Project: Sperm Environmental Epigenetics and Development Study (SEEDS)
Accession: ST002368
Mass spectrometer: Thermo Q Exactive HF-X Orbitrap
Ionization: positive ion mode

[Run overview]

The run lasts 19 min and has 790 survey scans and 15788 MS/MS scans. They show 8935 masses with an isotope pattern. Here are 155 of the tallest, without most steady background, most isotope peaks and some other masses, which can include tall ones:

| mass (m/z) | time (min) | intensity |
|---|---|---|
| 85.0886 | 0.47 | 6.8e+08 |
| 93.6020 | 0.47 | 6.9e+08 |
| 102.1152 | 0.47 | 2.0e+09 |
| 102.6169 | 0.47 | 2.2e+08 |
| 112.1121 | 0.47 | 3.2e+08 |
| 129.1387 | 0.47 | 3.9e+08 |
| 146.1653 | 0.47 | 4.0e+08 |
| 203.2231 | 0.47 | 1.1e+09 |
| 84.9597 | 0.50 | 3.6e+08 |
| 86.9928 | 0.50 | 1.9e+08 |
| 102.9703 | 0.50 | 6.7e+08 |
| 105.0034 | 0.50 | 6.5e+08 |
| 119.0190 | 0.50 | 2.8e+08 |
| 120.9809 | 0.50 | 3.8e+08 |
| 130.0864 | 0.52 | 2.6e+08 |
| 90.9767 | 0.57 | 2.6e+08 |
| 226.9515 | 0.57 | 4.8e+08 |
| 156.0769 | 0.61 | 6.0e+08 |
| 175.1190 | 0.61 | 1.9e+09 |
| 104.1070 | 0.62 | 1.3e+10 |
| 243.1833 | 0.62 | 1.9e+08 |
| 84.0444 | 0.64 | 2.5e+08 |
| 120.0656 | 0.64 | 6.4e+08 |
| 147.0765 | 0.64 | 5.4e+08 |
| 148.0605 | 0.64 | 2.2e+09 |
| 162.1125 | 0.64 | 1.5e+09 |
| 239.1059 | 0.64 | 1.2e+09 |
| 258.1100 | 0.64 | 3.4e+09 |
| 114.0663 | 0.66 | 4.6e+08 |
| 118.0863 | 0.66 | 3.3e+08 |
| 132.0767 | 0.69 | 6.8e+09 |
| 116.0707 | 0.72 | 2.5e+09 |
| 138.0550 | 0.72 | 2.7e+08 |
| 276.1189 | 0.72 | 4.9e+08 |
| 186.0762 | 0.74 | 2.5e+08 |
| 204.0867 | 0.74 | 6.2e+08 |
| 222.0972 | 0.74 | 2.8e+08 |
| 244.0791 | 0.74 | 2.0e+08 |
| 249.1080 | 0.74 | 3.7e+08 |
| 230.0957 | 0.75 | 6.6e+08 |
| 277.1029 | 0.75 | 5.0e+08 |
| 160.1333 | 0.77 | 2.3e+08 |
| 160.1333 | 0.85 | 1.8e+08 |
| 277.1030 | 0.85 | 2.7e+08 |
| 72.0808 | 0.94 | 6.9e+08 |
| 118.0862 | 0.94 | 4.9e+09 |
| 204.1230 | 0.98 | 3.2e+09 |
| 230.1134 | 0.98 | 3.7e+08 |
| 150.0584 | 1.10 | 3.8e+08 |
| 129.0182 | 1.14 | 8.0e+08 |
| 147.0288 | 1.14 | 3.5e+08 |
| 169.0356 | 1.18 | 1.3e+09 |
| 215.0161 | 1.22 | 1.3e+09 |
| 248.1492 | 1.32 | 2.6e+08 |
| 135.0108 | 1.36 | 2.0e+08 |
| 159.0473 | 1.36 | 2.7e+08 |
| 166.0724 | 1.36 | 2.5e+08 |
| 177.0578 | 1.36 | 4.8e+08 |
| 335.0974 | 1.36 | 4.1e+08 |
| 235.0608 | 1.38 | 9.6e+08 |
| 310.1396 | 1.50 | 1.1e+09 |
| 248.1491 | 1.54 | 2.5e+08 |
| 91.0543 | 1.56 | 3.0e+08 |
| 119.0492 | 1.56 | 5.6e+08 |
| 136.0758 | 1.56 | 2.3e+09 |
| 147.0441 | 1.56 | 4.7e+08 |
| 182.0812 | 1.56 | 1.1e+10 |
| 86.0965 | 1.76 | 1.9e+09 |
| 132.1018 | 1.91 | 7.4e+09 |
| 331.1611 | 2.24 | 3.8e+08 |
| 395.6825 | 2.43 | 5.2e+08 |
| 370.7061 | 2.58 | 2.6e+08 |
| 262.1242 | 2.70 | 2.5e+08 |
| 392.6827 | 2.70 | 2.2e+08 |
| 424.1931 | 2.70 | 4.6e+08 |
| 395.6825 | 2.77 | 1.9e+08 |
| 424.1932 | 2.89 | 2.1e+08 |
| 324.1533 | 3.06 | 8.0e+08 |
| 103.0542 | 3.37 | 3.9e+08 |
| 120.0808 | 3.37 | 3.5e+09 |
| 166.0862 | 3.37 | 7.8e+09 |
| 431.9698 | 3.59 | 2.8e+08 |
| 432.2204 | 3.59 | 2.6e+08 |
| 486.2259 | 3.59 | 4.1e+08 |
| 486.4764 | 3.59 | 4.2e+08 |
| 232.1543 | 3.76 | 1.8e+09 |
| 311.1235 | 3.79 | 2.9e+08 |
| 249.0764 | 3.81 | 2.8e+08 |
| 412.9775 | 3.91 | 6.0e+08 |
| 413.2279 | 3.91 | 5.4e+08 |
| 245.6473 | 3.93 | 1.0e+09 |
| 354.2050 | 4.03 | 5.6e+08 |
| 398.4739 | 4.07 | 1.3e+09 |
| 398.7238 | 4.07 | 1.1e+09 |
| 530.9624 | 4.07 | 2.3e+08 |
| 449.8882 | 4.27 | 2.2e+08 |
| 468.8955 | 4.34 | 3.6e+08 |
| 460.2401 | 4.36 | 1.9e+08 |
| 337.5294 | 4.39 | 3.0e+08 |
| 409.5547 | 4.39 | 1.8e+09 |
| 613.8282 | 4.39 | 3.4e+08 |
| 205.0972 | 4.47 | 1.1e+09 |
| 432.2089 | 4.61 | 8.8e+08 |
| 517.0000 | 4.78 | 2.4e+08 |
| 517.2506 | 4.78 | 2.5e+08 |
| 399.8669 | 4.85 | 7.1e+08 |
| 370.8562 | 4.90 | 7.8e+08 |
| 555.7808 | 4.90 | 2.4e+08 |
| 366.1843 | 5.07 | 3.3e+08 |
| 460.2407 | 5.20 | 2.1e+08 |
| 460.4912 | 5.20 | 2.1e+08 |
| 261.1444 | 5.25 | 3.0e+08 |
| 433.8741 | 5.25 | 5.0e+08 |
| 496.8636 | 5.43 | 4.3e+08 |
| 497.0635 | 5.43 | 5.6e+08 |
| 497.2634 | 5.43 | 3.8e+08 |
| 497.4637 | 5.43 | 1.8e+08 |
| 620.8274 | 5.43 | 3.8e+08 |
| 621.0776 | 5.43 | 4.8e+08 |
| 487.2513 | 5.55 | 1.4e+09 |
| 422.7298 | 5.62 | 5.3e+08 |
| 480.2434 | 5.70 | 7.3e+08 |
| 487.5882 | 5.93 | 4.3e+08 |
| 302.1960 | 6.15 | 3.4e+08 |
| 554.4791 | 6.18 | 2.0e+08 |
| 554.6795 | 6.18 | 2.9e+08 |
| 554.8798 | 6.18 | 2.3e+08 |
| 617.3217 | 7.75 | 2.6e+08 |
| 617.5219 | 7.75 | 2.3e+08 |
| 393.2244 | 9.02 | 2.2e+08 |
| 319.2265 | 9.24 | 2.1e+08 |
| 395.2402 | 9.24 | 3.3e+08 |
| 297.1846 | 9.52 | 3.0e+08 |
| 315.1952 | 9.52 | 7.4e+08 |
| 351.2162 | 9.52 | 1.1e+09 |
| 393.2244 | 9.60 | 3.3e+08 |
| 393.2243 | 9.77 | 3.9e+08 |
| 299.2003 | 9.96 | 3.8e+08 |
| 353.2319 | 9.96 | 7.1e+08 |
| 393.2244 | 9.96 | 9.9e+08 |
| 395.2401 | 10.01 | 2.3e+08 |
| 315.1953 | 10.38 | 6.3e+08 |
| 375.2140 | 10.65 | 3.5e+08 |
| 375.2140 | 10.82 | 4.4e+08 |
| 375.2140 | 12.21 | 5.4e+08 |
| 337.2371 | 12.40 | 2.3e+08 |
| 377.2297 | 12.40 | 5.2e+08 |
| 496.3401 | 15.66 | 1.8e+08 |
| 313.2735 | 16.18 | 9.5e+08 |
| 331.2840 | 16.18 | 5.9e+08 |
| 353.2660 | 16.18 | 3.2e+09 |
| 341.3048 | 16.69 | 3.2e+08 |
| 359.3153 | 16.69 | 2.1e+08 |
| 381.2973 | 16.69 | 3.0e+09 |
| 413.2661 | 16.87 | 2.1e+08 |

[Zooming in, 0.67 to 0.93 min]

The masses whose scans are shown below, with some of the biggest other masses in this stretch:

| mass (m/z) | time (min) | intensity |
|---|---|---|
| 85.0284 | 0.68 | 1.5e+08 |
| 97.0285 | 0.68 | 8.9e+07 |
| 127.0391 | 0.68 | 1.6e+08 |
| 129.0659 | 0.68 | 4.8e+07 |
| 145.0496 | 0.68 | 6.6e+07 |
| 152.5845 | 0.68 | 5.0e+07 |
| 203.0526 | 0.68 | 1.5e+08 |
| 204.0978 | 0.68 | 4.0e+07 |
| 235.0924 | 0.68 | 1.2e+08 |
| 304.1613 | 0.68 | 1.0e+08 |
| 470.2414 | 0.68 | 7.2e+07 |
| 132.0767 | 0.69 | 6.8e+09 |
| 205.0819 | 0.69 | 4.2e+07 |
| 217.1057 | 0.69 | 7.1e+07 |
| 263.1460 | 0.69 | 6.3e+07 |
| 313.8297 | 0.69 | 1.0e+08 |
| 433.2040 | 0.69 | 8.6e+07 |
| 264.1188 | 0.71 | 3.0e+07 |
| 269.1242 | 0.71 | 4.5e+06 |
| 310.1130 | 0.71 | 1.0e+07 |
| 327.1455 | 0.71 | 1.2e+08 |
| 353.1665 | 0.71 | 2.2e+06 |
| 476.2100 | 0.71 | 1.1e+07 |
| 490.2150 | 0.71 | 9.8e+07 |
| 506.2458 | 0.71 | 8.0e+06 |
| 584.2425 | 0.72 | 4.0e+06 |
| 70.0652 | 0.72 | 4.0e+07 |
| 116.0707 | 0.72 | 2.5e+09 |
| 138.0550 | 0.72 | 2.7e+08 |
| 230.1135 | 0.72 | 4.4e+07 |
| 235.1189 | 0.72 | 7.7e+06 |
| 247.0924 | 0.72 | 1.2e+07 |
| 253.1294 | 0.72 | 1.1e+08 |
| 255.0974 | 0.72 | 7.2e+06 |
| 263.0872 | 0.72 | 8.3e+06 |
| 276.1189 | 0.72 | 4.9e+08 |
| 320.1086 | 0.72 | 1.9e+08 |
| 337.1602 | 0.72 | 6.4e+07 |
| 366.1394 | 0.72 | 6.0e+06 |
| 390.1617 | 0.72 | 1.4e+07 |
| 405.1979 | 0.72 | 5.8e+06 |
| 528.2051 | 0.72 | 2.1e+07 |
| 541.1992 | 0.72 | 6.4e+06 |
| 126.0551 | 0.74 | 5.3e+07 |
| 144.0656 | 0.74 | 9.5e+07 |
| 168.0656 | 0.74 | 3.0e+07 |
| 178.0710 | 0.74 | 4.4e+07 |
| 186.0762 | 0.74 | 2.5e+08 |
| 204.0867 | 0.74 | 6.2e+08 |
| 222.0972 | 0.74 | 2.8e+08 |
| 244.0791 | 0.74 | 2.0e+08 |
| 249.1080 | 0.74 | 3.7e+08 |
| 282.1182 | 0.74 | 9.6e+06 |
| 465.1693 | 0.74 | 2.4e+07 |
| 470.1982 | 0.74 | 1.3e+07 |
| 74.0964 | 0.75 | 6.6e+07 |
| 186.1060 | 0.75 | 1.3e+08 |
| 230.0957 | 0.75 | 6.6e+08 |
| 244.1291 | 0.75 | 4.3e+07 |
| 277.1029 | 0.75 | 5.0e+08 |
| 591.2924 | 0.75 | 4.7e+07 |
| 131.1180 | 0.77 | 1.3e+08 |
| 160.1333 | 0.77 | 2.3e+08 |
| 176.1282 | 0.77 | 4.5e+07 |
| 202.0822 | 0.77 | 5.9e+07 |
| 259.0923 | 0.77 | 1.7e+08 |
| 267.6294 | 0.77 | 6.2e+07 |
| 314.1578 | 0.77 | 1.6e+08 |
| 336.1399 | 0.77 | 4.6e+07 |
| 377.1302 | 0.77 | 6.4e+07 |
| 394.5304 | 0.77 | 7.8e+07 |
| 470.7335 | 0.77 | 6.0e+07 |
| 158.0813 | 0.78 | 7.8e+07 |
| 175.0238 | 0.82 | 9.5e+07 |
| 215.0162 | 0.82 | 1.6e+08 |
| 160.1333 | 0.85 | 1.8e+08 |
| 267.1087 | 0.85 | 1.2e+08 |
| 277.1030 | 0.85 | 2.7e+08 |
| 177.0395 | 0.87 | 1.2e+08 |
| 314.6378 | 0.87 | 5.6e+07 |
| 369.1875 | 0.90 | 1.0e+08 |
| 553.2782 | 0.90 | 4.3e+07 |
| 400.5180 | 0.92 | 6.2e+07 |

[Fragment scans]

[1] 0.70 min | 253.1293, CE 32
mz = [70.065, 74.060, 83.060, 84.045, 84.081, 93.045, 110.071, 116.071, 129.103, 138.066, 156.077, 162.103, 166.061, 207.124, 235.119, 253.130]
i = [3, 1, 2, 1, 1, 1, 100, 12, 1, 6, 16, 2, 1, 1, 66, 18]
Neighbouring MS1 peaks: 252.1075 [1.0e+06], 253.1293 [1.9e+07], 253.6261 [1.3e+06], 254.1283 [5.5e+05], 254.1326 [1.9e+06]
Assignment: Tentatively Histidylproline, NC(Cc1c[nH]cn1)C(=O)N1CCCC1C(=O)O or a related isomer (C11H16N4O3, [M+H]+).
Peak formulas, by exact mass: 253.130 C11H17N4O3+ precursor; 235.119 C11H15N4O2+ (loss of H2O); 156.077 C6H10N3O2+ (loss of C5H7NO); 138.066 C6H8N3O+; 116.071 C5H10NO2+; 110.071 C5H8N3+

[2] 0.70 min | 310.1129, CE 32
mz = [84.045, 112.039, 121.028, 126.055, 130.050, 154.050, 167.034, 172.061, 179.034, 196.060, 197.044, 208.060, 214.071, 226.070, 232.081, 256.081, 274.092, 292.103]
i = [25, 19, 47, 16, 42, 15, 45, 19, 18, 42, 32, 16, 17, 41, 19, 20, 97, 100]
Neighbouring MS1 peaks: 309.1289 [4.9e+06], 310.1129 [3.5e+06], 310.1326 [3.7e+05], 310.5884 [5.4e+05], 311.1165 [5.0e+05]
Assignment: Tentatively N-acetylneuraminate, CC(=O)NC1C(O)CC(O)(C(=O)O)OC1C(O)C(O)CO (C11H19NO9, [M+H]+).
Possible structures for C11H19NO9 [M+H]+ (probability): 0.62 N-acetylneuraminate, CC(=O)NC1C(O)CC(O)(C(=O)O)OC1C(O)C(O)CO; 0.08 Aceneuramic acid, CC(=O)NC(C(O)CC(=O)C(=O)O)C(O)C(O)C(O)CO; 0.04 CC(=O)NC(C(O)C(O)CO)C1OC(O)(C(=O)O)CC1O; 0.03 CC(=O)NC1C(O)CC2(OC1C(O)C(O)CO)OC2(O)O; 0.23 other
Peak formulas, by exact mass: 292.103 C11H18NO8+ (loss of H2O); 274.092 C11H16NO7+ (loss of 2 H2O); 232.081 C9H14NO6+ (loss of C2H6O3); 226.070 C10H12NO5+; 214.071 C9H12NO5+; 208.060 C10H10NO4+; 197.044 C9H9O5+; 196.060 C9H10NO4+; 179.034 C9H7O4+; 172.061 C7H10NO4+; 167.034 C8H7O4+; 154.050 C7H8NO3+; 130.050 C5H8NO3+; 126.055 C6H8NO2+; 121.028 C7H5O2+; 112.039 C5H6NO2+; 84.045 C4H6NO+

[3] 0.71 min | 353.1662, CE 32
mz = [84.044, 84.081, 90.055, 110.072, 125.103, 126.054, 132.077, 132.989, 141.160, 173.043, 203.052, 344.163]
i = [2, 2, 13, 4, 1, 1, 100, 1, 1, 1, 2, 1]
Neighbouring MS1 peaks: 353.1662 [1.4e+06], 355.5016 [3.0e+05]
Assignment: Fragments with one fitting formula: 90.055 C3H8NO2+. Formula candidates: C12H25N4O8+, score 0.30.

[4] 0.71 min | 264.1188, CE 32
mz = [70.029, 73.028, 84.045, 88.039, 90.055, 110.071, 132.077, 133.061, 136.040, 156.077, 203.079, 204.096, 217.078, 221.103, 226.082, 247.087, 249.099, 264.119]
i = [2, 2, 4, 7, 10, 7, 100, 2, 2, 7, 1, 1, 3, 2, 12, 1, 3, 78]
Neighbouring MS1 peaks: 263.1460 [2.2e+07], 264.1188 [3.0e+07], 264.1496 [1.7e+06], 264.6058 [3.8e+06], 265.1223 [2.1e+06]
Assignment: Ion formula probably C9H18N3O6+.
Peak formulas, by exact mass: 264.119 C9H18N3O6+ precursor; 156.077 C6H10N3O2+; 132.077 C4H10N3O2+; 110.071 C5H8N3+; 90.055 C3H8NO2+; 88.039 C3H6NO2+; 84.045 C4H6NO+

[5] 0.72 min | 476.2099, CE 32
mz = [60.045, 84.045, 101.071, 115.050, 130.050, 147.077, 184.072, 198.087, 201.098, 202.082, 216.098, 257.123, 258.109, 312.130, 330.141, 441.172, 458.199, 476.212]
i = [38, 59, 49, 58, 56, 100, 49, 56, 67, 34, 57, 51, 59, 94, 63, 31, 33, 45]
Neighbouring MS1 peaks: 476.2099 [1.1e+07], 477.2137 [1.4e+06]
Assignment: Mass differences fit H2O to 458.199. Formula candidates: C17H30N7O9+, score 0.63. Top candidate: [M+H]+ of C17H29N7O9. Under C17H30N7O9+: assigned product ions: 458.199 C17H28N7O8+, 441.172 C17H25N6O8+, 330.141 C12H20N5O6+, 258.109 C10H16N3O5+, 257.123 C9H21O8+, 216.098 C8H14N3O4+, 202.082 C7H12N3O4+, 201.098 C7H13N4O3+, 198.087 C8H12N3O3+, 184.072 C7H10N3O3+, 147.077 C5H11N2O3+, 130.050 C5H8NO3+, 115.050 C4H7N2O2+, 101.071 C4H9N2O+, 84.045 C4H6NO+, 60.045 C2H6NO+.

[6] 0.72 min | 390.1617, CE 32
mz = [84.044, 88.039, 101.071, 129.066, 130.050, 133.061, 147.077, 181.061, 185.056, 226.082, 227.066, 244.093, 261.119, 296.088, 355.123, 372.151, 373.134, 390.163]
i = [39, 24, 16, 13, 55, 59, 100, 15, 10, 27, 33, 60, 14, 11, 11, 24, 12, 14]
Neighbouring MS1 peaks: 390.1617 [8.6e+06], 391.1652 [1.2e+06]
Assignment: Tentatively Asp-Gln-Gln, NC(=O)CCC(NC(=O)C(CCC(N)=O)NC(=O)C(N)CC(=O)O)C(=O)O or a related isomer (C14H23N5O8, [M+H]+).
Peak formulas, by exact mass: 390.163 C14H24N5O8+ precursor; 373.134 C14H21N4O8+ (loss of NH3); 372.151 C14H22N5O7+ (loss of H2O); 296.088 C12H14N3O6+; 261.119 C9H17N4O5+; 244.093 C9H14N3O5+; 227.066 C9H11N2O5+; 226.082 C9H12N3O4+; 185.056 C7H9N2O4+; 181.061 C8H9N2O3+; 147.077 C5H11N2O3+; 133.061 C4H9N2O3+; 130.050 C5H8NO3+; 129.066 C5H9N2O2+; 101.071 C4H9N2O+; 88.039 C3H6NO2+; 84.044 C4H6NO+

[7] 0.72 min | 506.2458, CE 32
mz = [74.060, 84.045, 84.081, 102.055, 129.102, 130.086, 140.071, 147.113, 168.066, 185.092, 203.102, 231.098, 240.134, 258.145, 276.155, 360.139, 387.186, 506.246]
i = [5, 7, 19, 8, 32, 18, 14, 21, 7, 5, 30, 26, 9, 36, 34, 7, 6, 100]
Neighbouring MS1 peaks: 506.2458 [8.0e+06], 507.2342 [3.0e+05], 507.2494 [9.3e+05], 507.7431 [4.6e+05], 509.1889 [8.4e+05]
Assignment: Ion C20H36N5O10+, likely [M+H]+ of C20H35N5O10; structure open. Class: Polypeptides.
Possible structures for C20H35N5O10 [M+H]+ (probability): 0.12 CC(O)C(N)C(=O)NC(CCC(=O)O)C(=O)NC(CCC(=O)O)C(=O)NC(CCCCN)C(=O)O (in silico); 0.88 other
Peak formulas, by exact mass: 506.246 C20H36N5O10+ precursor; 360.139 C14H22N3O8+; 276.155 C11H22N3O5+; 258.145 C11H20N3O4+; 240.134 C11H18N3O3+; 231.098 C9H15N2O5+; 203.102 C8H15N2O4+; 185.092 C8H13N2O3+; 168.066 C8H10NO3+; 147.113 C6H15N2O2+; 140.071 C7H10NO2+; 130.086 C6H12NO2+; 129.102 C6H13N2O+; 102.055 C4H8NO2+; 84.081 C5H10N+; 84.045 C4H6NO+; 74.060 C3H8NO+

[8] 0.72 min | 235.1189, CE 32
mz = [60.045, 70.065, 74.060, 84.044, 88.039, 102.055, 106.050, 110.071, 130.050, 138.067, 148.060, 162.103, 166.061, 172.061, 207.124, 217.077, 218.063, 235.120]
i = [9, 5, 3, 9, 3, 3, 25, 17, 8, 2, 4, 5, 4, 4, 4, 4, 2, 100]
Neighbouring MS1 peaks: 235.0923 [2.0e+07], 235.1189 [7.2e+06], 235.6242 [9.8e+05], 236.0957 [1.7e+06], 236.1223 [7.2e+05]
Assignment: Elutes with scan 1, whose fragments include this mass, so it may be a piece formed before the scan. Without that clue: Ion formula C11H15N4O2+; adduct and structure open. Class: Carboxylic acids and derivatives. The spectrum may be mixed.
Peak formulas, by exact mass: 235.120 C11H15N4O2+ precursor; 207.124 C10H15N4O+ (loss of CO); 166.061 C7H8N3O2+ (loss of C4H7N); 162.103 C9H12N3+ (loss of C2H3NO2); 138.067 C6H8N3O+ (loss of C5H7NO); 110.071 C5H8N3+; 102.055 C4H8NO2+; 88.039 C3H6NO2+; 84.044 C4H6NO+; 74.060 C3H8NO+; 70.065 C4H8N+; 60.045 C2H6NO+

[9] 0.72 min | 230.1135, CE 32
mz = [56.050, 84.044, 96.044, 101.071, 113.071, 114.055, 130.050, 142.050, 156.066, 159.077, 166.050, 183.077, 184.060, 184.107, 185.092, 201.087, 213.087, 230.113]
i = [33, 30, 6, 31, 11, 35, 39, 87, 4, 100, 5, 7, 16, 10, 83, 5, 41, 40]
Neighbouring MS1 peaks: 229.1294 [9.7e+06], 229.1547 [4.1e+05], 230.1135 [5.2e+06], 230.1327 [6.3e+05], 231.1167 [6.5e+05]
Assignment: Ion formula probably C9H16N3O4+.
Peak formulas, by exact mass: 230.113 C9H16N3O4+ precursor; 213.087 C9H13N2O4+ (loss of NH3); 201.087 C8H13N2O4+ (loss of CH3N); 185.092 C8H13N2O3+ (loss of CH3NO); 184.107 C8H14N3O2+ (loss of CH2O2); 184.060 C8H10NO4+ (loss of CH6N2); 183.077 C8H11N2O3+ (loss of CH5NO); 166.050 C8H8NO3+; 159.077 C6H11N2O3+ (loss of C3H5NO); 156.066 C7H10NO3+ (loss of C2H6N2O); 142.050 C6H8NO3+ (loss of C3H8N2O); 130.050 C5H8NO3+; 114.055 C5H8NO2+; 113.071 C5H9N2O+; 101.071 C4H9N2O+; 96.044 C5H6NO+; 84.044 C4H6NO+; 56.050 C3H6N+

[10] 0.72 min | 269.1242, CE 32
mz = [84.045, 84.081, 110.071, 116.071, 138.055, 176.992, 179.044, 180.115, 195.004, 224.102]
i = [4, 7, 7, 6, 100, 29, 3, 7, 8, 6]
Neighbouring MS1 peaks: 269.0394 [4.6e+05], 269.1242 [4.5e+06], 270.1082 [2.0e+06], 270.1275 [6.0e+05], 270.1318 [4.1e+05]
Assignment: Ion formula probably C11H17N4O4+.
Peak formulas, by exact mass: 138.055 C7H8NO2+; 116.071 C5H10NO2+; 110.071 C5H8N3+; 84.081 C5H10N+; 84.045 C4H6NO+

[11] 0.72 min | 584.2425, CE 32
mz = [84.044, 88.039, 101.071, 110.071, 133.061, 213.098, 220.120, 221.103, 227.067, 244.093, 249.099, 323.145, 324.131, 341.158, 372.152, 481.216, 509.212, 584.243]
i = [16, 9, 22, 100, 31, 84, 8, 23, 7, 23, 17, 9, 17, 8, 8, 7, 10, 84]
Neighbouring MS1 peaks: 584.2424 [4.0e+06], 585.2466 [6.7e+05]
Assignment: Ion formula probably C22H34N9O10+.
Peak formulas, by exact mass: 584.243 C22H34N9O10+ precursor; 509.212 C20H29N8O8+ (loss of C2H5NO2); 481.216 C19H29N8O7+; 341.158 C13H21N6O5+; 324.131 C13H18N5O5+; 249.099 C11H13N4O3+; 244.093 C9H14N3O5+; 221.103 C10H13N4O2+; 220.120 C10H14N5O+; 213.098 C8H13N4O3+; 133.061 C4H9N2O3+; 110.071 C5H8N3+; 101.071 C4H9N2O+; 88.039 C3H6NO2+; 84.044 C4H6NO+

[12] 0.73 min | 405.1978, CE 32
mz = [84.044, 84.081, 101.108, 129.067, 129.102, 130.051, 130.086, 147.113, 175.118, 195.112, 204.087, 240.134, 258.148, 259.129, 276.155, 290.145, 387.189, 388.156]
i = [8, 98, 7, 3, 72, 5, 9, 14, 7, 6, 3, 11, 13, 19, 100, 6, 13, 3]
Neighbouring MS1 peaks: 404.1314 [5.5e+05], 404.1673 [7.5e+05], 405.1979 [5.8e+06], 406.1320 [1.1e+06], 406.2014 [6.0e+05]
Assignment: Ion C16H29N4O8+, likely [M+H]+ of C16H28N4O8; structure open. Class: Carboxylic acids and derivatives.
Peak formulas, by exact mass: 387.189 C16H27N4O7+ (loss of H2O); 276.155 C11H22N3O5+; 259.129 C11H19N2O5+; 258.148 C14H18N4O+•; 240.134 C11H18N3O3+; 195.112 C10H15N2O2+; 147.113 C6H15N2O2+; 130.086 C6H12NO2+; 129.102 C6H13N2O+; 101.108 C5H13N2+; 84.081 C5H10N+; 84.044 C4H6NO+

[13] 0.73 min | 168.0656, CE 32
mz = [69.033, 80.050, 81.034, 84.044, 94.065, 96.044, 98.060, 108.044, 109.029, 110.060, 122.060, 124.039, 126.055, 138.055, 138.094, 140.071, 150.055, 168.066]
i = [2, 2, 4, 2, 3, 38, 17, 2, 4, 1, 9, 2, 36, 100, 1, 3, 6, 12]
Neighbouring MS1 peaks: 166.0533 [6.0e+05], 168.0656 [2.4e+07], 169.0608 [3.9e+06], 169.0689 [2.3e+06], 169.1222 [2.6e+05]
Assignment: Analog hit: N-Acetyl-D-Mannosamine | CC(O)=NC(C=O)C(O)C(O)C(O)CO | [M+H-2H2O]+ | delta -18.0106 | -H2O. 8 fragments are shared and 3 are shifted. Ion formula C8H10NO3+. The formula is firmer than the structure.
Peak formulas, by exact mass: 168.066 C8H10NO3+ precursor; 150.055 C8H8NO2+ (loss of H2O); 138.055 C7H8NO2+ (loss of CH2O); 126.055 C6H8NO2+ (loss of C2H2O); 109.029 C6H5O2+ (loss of C2H5NO); 108.044 C6H6NO+ (loss of C2H4O2); 98.060 C5H8NO+ (loss of C3H2O2); 96.044 C5H6NO+ (loss of C3H4O2); 84.044 C4H6NO+ (loss of C4H4O2); 81.034 C5H5O+ (loss of C3H5NO2); 80.050 C5H6N+ (loss of C3H4O3); 69.033 C4H5O+ (loss of C4H5NO2)

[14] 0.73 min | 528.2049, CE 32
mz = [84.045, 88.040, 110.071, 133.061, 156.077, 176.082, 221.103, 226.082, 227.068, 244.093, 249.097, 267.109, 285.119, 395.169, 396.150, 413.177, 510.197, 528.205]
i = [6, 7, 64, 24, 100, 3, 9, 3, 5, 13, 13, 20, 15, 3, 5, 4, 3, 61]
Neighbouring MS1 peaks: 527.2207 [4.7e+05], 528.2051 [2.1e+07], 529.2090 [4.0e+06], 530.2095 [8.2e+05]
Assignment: Ion C20H30N7O10+, likely [M+H]+ of C20H29N7O10; structure open. Class: Polypeptides.
Possible structures for C20H29N7O10 [M+H]+ (probability): 0.21 NC(=O)CCC(NC(=O)C(N)CC(=O)O)C(=O)NC(CCC(=O)O)C(=O)NC(Cc1cnc[nH]1)C(=O)O (in silico); 0.79 other
Peak formulas, by exact mass: 528.205 C20H30N7O10+ precursor; 249.097 C10H17O7+; 244.093 C9H14N3O5+; 227.068 C10H7N6O+; 156.077 C6H10N3O2+; 133.061 C4H9N2O3+; 110.071 C5H8N3+; 88.040 C3H6NO2+; 84.045 C4H6NO+

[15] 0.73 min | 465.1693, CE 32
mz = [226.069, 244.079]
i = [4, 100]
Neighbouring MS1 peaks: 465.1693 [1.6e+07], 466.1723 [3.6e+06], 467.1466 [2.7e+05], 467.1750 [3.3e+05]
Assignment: Ion formula probably C16H30N2NaO12+.
Peak formulas, by exact mass: 244.079 C8H15NNaO6+

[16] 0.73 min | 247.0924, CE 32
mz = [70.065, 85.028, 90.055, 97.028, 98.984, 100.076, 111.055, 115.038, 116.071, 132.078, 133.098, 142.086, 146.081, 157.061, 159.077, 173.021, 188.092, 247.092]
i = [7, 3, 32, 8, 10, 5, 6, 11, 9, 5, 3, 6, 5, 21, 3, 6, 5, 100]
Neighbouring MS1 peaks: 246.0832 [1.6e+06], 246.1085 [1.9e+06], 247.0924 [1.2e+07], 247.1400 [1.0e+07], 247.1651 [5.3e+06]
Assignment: Ion C9H15N2O6+, likely [M+H]+ of C9H14N2O6; structure open. The spectrum may be mixed.
Possible structures (probability): 0.46 5,6-Dihydrouridine, O=C1CCN(C2OC(CO)C(O)C2O)C(=O)N1 as [M+H]+; 0.27 NC(=O)CC(NC1OC(CO)C(O)C1O)C(=O)O as [M+H-H2O]+; 0.04 NC(CC(=O)NC1OC(CO)C(O)C1O)C(=O)O as [M+H-H2O]+ (in silico); 0.23 other
Peak formulas, by exact mass: 247.092 C9H15N2O6+ precursor; 188.092 C8H14NO4+ (loss of CHNO2); 159.077 C6H11N2O3+ (loss of C3H4O3); 157.061 C6H9N2O3+ (loss of C3H6O3); 146.081 C6H12NO3+; 142.086 C7H12NO2+; 133.098 C5H13N2O2+; 116.071 C5H10NO2+; 111.055 C5H7N2O+; 100.076 C5H10NO+; 97.028 C5H5O2+; 90.055 C3H8NO2+; 85.028 C4H5O2+; 70.065 C4H8N+

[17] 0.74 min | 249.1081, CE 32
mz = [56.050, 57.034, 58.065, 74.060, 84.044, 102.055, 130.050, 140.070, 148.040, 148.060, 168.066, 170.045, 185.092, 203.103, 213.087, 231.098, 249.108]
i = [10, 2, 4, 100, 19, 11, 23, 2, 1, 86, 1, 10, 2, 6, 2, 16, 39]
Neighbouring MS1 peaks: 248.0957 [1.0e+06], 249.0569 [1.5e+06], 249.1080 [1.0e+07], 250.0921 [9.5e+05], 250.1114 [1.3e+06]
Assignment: Ion formula C9H17N2O6+; adduct and structure open. Class: Carboxylic acids and derivatives.
Peak formulas, by exact mass: 249.108 C9H17N2O6+ precursor; 231.098 C9H15N2O5+ (loss of H2O); 203.103 C8H15N2O4+ (loss of CH2O2); 170.045 C7H8NO4+; 148.060 C5H10NO4+; 130.050 C5H8NO3+; 102.055 C4H8NO2+; 84.044 C4H6NO+; 74.060 C3H8NO+; 56.050 C3H6N+

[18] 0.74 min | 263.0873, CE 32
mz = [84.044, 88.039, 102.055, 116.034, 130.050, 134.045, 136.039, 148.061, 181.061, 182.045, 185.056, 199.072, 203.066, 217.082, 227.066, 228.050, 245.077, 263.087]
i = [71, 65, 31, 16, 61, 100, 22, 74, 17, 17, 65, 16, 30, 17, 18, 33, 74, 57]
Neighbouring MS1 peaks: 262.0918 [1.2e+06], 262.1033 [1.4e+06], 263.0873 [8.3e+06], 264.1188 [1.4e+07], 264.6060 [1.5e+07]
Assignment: Ion C9H15N2O7+, likely [M+H]+ of C9H14N2O7; structure open. Class: Carboxylic acids and derivatives.
Possible structures for C9H14N2O7 [M+H]+ (probability): 0.24 Asp-Glu, NC(CC(=O)O)C(=O)NC(CCC(=O)O)C(=O)O; 0.16 NC(CCC(=O)O)C(=O)NC(CC(=O)O)C(=O)O; 0.10 Glutamylaspartate, NC(CCC(=O)NC(CC(=O)O)C(=O)O)C(=O)O; 0.50 other
Peak formulas, by exact mass: 263.087 C9H15N2O7+ precursor; 245.077 C9H13N2O6+ (loss of H2O); 228.050 C9H10NO6+ (loss of H2O + NH3); 227.066 C9H11N2O5+ (loss of 2 H2O); 217.082 C8H13N2O5+ (loss of CH2O2); 203.066 C7H11N2O5+ (loss of C2H4O2); 199.072 C8H11N2O4+ (loss of CH2O2 + H2O); 185.056 C7H9N2O4+ (loss of C2H6O3); 182.045 C8H8NO4+; 181.061 C8H9N2O3+; 148.061 C5H10NO4+; 136.039 C7H6NO2+; 134.045 C4H8NO4+; 130.050 C5H8NO3+; 116.034 C4H6NO3+; 102.055 C4H8NO2+; 88.039 C3H6NO2+; 84.044 C4H6NO+

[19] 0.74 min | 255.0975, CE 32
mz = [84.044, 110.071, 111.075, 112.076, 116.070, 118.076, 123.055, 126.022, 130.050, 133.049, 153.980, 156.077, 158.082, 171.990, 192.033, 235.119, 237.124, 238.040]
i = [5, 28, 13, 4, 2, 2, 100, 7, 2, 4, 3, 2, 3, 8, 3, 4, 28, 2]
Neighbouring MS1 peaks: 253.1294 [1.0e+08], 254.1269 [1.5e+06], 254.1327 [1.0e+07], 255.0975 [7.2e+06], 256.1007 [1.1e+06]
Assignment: [M]+ of C11H15N2O5; probably Nicotinamide riboside, NC(=O)c1ccc[n+](C2OC(CO)C(O)C2O)c1 or a near isomer.
Possible structures for C11H15N2O5 [M]+ (probability): 0.30 Nicotinamide riboside, NC(=O)c1ccc[n+](C2OC(CO)C(O)C2O)c1; 0.70 other
Peak formulas, by exact mass: 123.055 C6H7N2O+; 84.044 C4H6NO+

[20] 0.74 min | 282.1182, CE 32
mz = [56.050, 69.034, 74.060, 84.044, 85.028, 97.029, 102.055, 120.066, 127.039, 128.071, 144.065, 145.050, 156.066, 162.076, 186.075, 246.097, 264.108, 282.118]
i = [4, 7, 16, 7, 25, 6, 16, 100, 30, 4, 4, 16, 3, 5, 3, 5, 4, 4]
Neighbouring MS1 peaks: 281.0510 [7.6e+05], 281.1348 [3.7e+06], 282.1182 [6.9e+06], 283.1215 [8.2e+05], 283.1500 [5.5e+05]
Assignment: Ion C10H20NO8+, likely [M+H]+ of C10H19NO8; structure open. Class: Carboxylic acids and derivatives.
Possible structures for C10H19NO8 [M+H]+ (probability): 0.18 CC(O)C(NC1(CO)OC(CO)C(O)C1O)C(=O)O; 0.15 CC(O)C(NC1OC(CO)C(O)C(O)C1O)C(=O)O; 0.06 CC(OCC1OC(O)C(O)C(O)C1O)C(N)C(=O)O; 0.05 O-(alpha-mannosyl)-threonine, CC(OC1OC(CO)C(O)C(O)C1O)C(N)C(=O)O; 0.56 other
Peak formulas, by exact mass: 282.118 C10H20NO8+ precursor; 246.097 C10H16NO6+ (loss of 2 H2O); 162.076 C6H12NO4+; 145.050 C6H9O4+; 144.065 C6H10NO3+; 127.039 C6H7O3+; 120.066 C4H10NO3+; 102.055 C4H8NO2+; 97.029 C5H5O2+; 85.028 C4H5O2+; 84.044 C4H6NO+; 74.060 C3H8NO+; 69.034 C4H5O+

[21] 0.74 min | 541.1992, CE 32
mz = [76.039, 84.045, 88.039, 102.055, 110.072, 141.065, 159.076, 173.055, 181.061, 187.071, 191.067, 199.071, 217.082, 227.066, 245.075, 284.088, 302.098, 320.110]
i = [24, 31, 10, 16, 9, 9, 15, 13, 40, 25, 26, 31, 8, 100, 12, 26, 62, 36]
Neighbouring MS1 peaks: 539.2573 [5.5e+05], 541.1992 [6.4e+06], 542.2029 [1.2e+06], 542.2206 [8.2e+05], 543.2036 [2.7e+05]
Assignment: Ion formula probably C18H30N8NaO10+. This ion alone may not settle the call.
Peak formulas, by exact mass: 284.088 C11H14N3O6+; 217.082 C8H13N2O5+; 181.061 C8H9N2O3+; 159.076 C6H11N2O3+; 141.065 C6H9N2O2+; 110.072 C5H8N3+; 102.055 C4H8NO2+; 88.039 C3H6NO2+; 84.045 C4H6NO+; 76.039 C2H6NO2+

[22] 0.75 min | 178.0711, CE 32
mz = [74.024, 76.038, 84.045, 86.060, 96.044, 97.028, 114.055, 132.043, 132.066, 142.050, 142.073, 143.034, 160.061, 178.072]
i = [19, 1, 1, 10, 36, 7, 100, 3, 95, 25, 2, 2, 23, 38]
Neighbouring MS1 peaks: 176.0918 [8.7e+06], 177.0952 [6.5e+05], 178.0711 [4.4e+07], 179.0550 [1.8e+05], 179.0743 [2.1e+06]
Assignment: Ion formula C6H12NO5+; adduct and structure open.
Peak formulas, by exact mass: 178.072 C6H12NO5+ precursor; 160.061 C6H10NO4+ (loss of H2O); 142.050 C6H8NO3+ (loss of 2 H2O); 132.066 C5H10NO3+ (loss of CH2O2); 114.055 C5H8NO2+ (loss of CH2O2 + H2O); 97.028 C5H5O2+; 96.044 C5H6NO+; 86.060 C4H8NO+ (loss of C2H4O4); 74.024 C2H4NO2+

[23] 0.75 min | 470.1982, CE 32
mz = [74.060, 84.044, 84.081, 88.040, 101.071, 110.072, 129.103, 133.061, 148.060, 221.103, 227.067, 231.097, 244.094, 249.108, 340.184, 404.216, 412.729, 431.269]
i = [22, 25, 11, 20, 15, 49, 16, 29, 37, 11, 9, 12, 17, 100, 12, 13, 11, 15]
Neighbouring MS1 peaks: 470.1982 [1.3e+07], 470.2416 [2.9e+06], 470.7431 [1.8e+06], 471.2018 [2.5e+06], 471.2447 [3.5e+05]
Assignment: Formula candidates: C17H32N3O12+, score 0.62. Top candidate: [M+H]+ of C17H31N3O12. Under C17H32N3O12+: assigned product ions: 249.108 C9H17N2O6+, 231.097 C9H15N2O5+, 227.067 C9H11N2O5+, 221.103 C9H17O6+, 148.060 C5H10NO4+, 133.061 C4H9N2O3+, 129.103 C6H13N2O+, 110.072 C5H8N3+, 101.071 C4H9N2O+, 88.040 C3H6NO2+, 84.081 C5H10N+, 84.044 C4H6NO+, 74.060 C3H8NO+.

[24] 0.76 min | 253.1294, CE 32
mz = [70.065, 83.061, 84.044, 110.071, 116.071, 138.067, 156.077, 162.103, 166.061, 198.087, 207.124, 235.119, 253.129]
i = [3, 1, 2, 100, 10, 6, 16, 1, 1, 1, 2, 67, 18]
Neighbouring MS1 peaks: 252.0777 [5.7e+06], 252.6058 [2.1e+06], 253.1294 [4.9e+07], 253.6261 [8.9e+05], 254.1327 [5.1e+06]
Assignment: Tentatively Histidylproline, NC(Cc1c[nH]cn1)C(=O)N1CCCC1C(=O)O or a related isomer (C11H16N4O3, [M+H]+). Class: Carboxylic acids and derivatives.
Peak formulas, by exact mass: 253.129 C11H17N4O3+ precursor; 235.119 C11H15N4O2+ (loss of H2O); 156.077 C6H10N3O2+ (loss of C5H7NO); 138.067 C6H8N3O+; 116.071 C5H10NO2+; 110.071 C5H8N3+

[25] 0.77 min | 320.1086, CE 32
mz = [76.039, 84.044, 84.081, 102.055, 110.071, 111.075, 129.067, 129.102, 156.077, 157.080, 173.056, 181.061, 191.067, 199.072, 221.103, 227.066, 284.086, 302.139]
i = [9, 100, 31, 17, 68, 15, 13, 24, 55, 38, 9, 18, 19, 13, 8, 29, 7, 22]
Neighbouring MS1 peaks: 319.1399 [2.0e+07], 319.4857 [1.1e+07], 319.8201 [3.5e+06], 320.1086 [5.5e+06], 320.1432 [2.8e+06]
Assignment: Tentatively Glutamyl-aspartyl-glycine, NC(CCC(=O)O)C(=O)NC(CC(=O)O)C(=O)NCC(=O)O or a related isomer (C11H17N3O8, [M+H]+). The spectrum may be mixed.
Possible structures for C11H17N3O8 [M+H]+ (probability): 0.38 Glutamyl-aspartyl-glycine, NC(CCC(=O)O)C(=O)NC(CC(=O)O)C(=O)NCC(=O)O; 0.62 other
Peak formulas, by exact mass: 227.066 C9H11N2O5+ (loss of C2H7NO3); 199.072 C8H11N2O4+; 191.067 C6H11N2O5+; 181.061 C8H9N2O3+; 173.056 C6H9N2O4+; 156.077 C6H10N3O2+; 129.102 C6H13N2O+; 129.067 C5H9N2O2+; 110.071 C5H8N3+; 102.055 C4H8NO2+; 84.081 C5H10N+; 84.044 C4H6NO+; 76.039 C2H6NO2+

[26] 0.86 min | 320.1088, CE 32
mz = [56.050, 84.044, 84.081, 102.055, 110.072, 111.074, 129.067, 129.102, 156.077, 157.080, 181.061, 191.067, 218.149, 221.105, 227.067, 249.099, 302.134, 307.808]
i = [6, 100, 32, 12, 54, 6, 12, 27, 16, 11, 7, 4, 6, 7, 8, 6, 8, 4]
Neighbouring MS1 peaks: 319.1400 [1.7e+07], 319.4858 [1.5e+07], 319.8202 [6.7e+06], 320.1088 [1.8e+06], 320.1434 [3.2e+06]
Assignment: Ion C11H18N3O8+, likely [M+H]+ of C11H17N3O8; structure open.
Possible structures for C11H17N3O8 [M+H]+ (probability): 0.38 Glutamyl-aspartyl-glycine, NC(CCC(=O)O)C(=O)NC(CC(=O)O)C(=O)NCC(=O)O; 0.62 other
Peak formulas, by exact mass: 227.067 C9H11N2O5+ (loss of C2H7NO3); 191.067 C6H11N2O5+; 181.061 C8H9N2O3+; 156.077 C6H10N3O2+; 129.102 C6H13N2O+; 129.067 C5H9N2O2+; 110.072 C5H8N3+; 102.055 C4H8NO2+; 84.081 C5H10N+; 84.044 C4H6NO+; 56.050 C3H6N+

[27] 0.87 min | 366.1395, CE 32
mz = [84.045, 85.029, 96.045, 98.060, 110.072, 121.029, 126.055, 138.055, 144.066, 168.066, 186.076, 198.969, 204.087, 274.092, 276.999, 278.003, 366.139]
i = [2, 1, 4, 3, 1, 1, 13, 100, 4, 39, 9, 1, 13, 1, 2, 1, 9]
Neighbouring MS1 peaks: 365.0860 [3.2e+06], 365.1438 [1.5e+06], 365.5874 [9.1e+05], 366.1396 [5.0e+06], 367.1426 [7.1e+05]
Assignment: Ion formula C14H24NO10+; adduct and structure open. Class: Organooxygen compounds.
Peak formulas, by exact mass: 366.139 C14H24NO10+ precursor; 204.087 C8H14NO5+; 186.076 C8H12NO4+; 168.066 C8H10NO3+; 144.066 C6H10NO3+; 138.055 C7H8NO2+; 126.055 C6H8NO2+

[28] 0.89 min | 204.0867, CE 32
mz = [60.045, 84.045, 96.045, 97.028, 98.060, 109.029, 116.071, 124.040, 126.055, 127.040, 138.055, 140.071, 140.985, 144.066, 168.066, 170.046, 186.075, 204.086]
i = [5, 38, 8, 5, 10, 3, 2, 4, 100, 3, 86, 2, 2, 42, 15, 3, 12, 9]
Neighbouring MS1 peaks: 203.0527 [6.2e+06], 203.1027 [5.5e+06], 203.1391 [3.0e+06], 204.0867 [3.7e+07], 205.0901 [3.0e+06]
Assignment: Ion formula C8H14NO5+; adduct and structure open. Class: Organooxygen compounds.
Peak formulas, by exact mass: 204.086 C8H14NO5+ precursor; 186.075 C8H12NO4+ (loss of H2O); 168.066 C8H10NO3+ (loss of 2 H2O); 144.066 C6H10NO3+ (loss of C2H4O2); 138.055 C7H8NO2+; 126.055 C6H8NO2+ (loss of C2H6O3); 98.060 C5H8NO+; 97.028 C5H5O2+; 96.045 C5H6NO+; 84.045 C4H6NO+; 60.045 C2H6NO+

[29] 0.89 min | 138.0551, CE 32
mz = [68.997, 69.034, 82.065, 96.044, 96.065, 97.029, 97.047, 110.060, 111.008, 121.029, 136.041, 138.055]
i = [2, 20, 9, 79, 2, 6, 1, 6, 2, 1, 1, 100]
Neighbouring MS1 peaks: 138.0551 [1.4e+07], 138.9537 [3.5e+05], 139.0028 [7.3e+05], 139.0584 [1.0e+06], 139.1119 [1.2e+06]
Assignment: Comes out with scan 28, which has this ion among its fragments, so it may be a piece formed before the scan. Without that clue: Ion formula C7H8NO2+; adduct and structure open. Possibly formed in the source.
Peak formulas, by exact mass: 138.055 C7H8NO2+ precursor; 110.060 C6H8NO+ (loss of CO); 97.029 C5H5O2+ (loss of C2H3N); 96.044 C5H6NO+ (loss of C2H2O); 82.065 C5H8N+ (loss of C2O2); 69.034 C4H5O+ (loss of C3H3NO)

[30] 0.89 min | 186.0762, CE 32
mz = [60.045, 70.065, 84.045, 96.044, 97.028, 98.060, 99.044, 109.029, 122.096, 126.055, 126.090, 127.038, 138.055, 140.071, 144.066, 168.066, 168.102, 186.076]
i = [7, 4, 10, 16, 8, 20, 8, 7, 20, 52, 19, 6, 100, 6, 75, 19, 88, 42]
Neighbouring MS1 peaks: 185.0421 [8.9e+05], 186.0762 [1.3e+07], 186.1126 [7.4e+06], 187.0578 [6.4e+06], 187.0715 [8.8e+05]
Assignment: Appears at about the same time as scan 28, and the two masses fit one molecule, C8H13NO5, as [M+H]+ there and [M+H-H2O]+ here. That would make the ion C8H12NO4+.
Peak formulas, by exact mass: 186.076 C8H12NO4+ precursor; 168.066 C8H10NO3+ (loss of H2O); 144.066 C6H10NO3+ (loss of C2H2O); 140.071 C7H10NO2+ (loss of CH2O2); 138.055 C7H8NO2+ (loss of CH4O2); 127.038 C6H7O3+ (loss of C2H5NO); 126.055 C6H8NO2+ (loss of C2H4O2); 109.029 C6H5O2+ (loss of C2H7NO2); 99.044 C5H7O2+ (loss of C3H5NO2); 98.060 C5H8NO+ (loss of C3H4O3); 97.028 C5H5O2+ (loss of C3H7NO2); 96.044 C5H6NO+ (loss of C3H6O3); 84.045 C4H6NO+; 70.065 C4H8N+; 60.045 C2H6NO+

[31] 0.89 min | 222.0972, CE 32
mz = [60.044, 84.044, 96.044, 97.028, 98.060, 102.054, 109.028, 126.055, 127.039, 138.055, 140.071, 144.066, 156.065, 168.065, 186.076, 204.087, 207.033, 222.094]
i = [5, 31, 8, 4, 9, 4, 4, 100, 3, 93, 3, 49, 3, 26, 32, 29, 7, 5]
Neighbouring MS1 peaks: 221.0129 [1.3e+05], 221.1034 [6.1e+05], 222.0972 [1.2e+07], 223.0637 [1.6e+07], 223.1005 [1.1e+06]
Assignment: [M+H]+ of N-acetylglucosamine (C8H15NO6); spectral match. CC(O)=NC1C(O)OC(CO)C(O)C1O The isomer N-Acetyl-D-Mannosamine (CC(O)=NC(C=O)C(O)C(O)C(O)CO) fits about as well. Compound class: Organic oxygen compounds > Organooxygen compounds.
Peak formulas, by exact mass: 204.087 C8H14NO5+ (loss of H2O); 186.076 C8H12NO4+ (loss of 2 H2O); 168.065 C8H10NO3+ (loss of 3 H2O); 144.066 C6H10NO3+ (loss of C2H6O3); 140.071 C7H10NO2+; 138.055 C7H8NO2+; 127.039 C6H7O3+; 126.055 C6H8NO2+; 109.028 C6H5O2+; 102.054 C4H8NO2+; 98.060 C5H8NO+; 97.028 C5H5O2+; 96.044 C5H6NO+; 84.044 C4H6NO+; 60.044 C2H6NO+

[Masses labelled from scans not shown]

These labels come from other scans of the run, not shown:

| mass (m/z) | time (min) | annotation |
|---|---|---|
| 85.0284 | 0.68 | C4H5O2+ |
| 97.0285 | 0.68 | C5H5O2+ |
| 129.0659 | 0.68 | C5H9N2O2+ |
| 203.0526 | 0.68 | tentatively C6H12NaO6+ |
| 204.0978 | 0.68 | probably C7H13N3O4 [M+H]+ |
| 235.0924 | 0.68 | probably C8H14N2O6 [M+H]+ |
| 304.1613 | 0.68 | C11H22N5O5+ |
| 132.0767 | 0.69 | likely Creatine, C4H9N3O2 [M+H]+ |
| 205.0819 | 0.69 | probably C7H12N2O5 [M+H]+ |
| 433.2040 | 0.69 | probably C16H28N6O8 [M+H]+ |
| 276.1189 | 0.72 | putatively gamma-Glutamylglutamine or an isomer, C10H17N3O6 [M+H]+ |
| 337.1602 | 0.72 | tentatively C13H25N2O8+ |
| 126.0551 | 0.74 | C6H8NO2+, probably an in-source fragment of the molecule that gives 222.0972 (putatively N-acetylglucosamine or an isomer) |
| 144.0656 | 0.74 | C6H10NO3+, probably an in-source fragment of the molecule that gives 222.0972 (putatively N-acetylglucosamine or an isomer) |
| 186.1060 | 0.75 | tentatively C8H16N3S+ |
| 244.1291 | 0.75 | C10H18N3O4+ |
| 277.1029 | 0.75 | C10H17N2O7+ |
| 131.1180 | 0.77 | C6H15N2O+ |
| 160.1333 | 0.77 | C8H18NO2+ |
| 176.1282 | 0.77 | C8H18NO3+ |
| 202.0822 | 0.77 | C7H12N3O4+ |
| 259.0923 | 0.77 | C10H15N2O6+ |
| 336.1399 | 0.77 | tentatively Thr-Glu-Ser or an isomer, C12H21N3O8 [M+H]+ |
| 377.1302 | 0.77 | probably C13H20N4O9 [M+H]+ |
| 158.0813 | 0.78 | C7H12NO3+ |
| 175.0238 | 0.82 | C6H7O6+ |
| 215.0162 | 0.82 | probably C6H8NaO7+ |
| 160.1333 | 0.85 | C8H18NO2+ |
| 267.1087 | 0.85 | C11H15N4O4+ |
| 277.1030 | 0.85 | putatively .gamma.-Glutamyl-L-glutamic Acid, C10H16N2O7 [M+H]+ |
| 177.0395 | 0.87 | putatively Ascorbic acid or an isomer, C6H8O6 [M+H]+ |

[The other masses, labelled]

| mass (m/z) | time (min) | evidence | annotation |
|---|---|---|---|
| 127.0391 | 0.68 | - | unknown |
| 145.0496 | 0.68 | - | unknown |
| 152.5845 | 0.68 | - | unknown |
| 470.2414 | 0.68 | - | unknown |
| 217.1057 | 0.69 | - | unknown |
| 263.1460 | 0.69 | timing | probably [2M+H]+ of the molecule that gives 132.0767 (likely Creatine) |
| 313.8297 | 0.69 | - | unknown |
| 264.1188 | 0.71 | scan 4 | tentatively C9H18N3O6+ |
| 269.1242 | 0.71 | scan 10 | tentatively C11H17N4O4+ |
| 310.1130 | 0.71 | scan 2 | tentatively N-acetylneuraminate, C11H19NO9 [M+H]+ |
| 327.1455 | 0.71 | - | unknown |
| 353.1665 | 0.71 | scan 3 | unknown |
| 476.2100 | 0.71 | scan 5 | unknown |
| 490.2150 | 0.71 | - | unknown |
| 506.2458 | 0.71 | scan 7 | probably C20H35N5O10 [M+H]+ |
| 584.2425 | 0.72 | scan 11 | tentatively C22H34N9O10+ |
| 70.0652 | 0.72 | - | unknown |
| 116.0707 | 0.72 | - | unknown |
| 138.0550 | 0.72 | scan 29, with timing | C7H8NO2+, probably an in-source fragment of the molecule that gives 222.0972 (putatively N-acetylglucosamine or an isomer) |
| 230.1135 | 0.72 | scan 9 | tentatively C9H16N3O4+ |
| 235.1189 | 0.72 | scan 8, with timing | C11H15N4O2+, probably an in-source fragment of the molecule that gives 253.1294 (tentatively Histidylproline or an isomer) |
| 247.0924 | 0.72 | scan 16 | probably C9H14N2O6 [M+H]+ (the spectrum may be mixed) |
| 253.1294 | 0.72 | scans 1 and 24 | tentatively Histidylproline or an isomer, C11H16N4O3 [M+H]+ |
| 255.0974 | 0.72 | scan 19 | likely Nicotinamide riboside or an isomer, C11H15N2O5 [M]+ |
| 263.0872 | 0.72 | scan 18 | probably C9H14N2O7 [M+H]+ |
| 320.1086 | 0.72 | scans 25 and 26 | tentatively Glutamyl-aspartyl-glycine or an isomer, C11H17N3O8 [M+H]+ (the spectrum may be mixed) |
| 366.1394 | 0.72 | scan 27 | C14H24NO10+ |
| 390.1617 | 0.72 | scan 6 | tentatively Asp-Gln-Gln or an isomer, C14H23N5O8 [M+H]+ |
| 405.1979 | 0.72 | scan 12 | probably C16H28N4O8 [M+H]+ |
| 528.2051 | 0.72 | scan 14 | probably C20H29N7O10 [M+H]+ |
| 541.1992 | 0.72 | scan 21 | tentatively C18H30N8NaO10+ |
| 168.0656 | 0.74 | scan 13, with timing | C8H10NO3+, probably an in-source fragment of the molecule that gives 222.0972 (putatively N-acetylglucosamine or an isomer) |
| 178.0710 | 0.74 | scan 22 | C6H12NO5+ |
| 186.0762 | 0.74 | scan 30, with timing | probably [M+H-2H2O]+ of the molecule that gives 222.0972 (putatively N-acetylglucosamine or an isomer) |
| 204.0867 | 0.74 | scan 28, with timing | probably [M+H-H2O]+ of the molecule that gives 222.0972 (putatively N-acetylglucosamine or an isomer) |
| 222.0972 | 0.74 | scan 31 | putatively N-acetylglucosamine or an isomer, C8H15NO6 [M+H]+ |
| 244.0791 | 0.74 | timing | probably [M+Na]+ of the molecule that gives 222.0972 (putatively N-acetylglucosamine or an isomer) |
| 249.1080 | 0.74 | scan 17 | C9H17N2O6+ |
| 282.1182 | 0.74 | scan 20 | probably C10H19NO8 [M+H]+ |
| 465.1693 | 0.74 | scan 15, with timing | probably [2M+Na]+ of the molecule that gives 222.0972 (putatively N-acetylglucosamine or an isomer) |
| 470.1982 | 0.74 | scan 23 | unknown |
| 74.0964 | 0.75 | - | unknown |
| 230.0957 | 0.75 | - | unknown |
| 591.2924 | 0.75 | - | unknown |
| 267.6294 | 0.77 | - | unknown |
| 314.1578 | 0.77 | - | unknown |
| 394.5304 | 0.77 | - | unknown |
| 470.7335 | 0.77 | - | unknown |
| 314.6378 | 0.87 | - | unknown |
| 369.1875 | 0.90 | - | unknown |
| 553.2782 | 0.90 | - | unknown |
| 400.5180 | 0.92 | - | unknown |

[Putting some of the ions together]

- At 0.69 min, 2 masses probably come from one molecule, likely Creatine (C4H9N3O2): 132.0767 [M+H]+ and 263.1460 [2M+H]+.
- At 0.72 min, 2 masses probably come from one molecule, tentatively Histidylproline or an isomer (C11H16N4O3): 253.1294 [M+H]+ and 235.1189 fragment.
- At 0.74 min, 9 masses probably come from one molecule, putatively N-acetylglucosamine or an isomer (C8H15NO6): 222.0972 [M+H]+, 244.0791 [M+Na]+, 204.0867 [M+H-H2O]+, 186.0762 [M+H-2H2O]+, 465.1693 [2M+Na]+, 126.0551 fragment, 138.0550 fragment, 144.0656 fragment and 168.0656 fragment.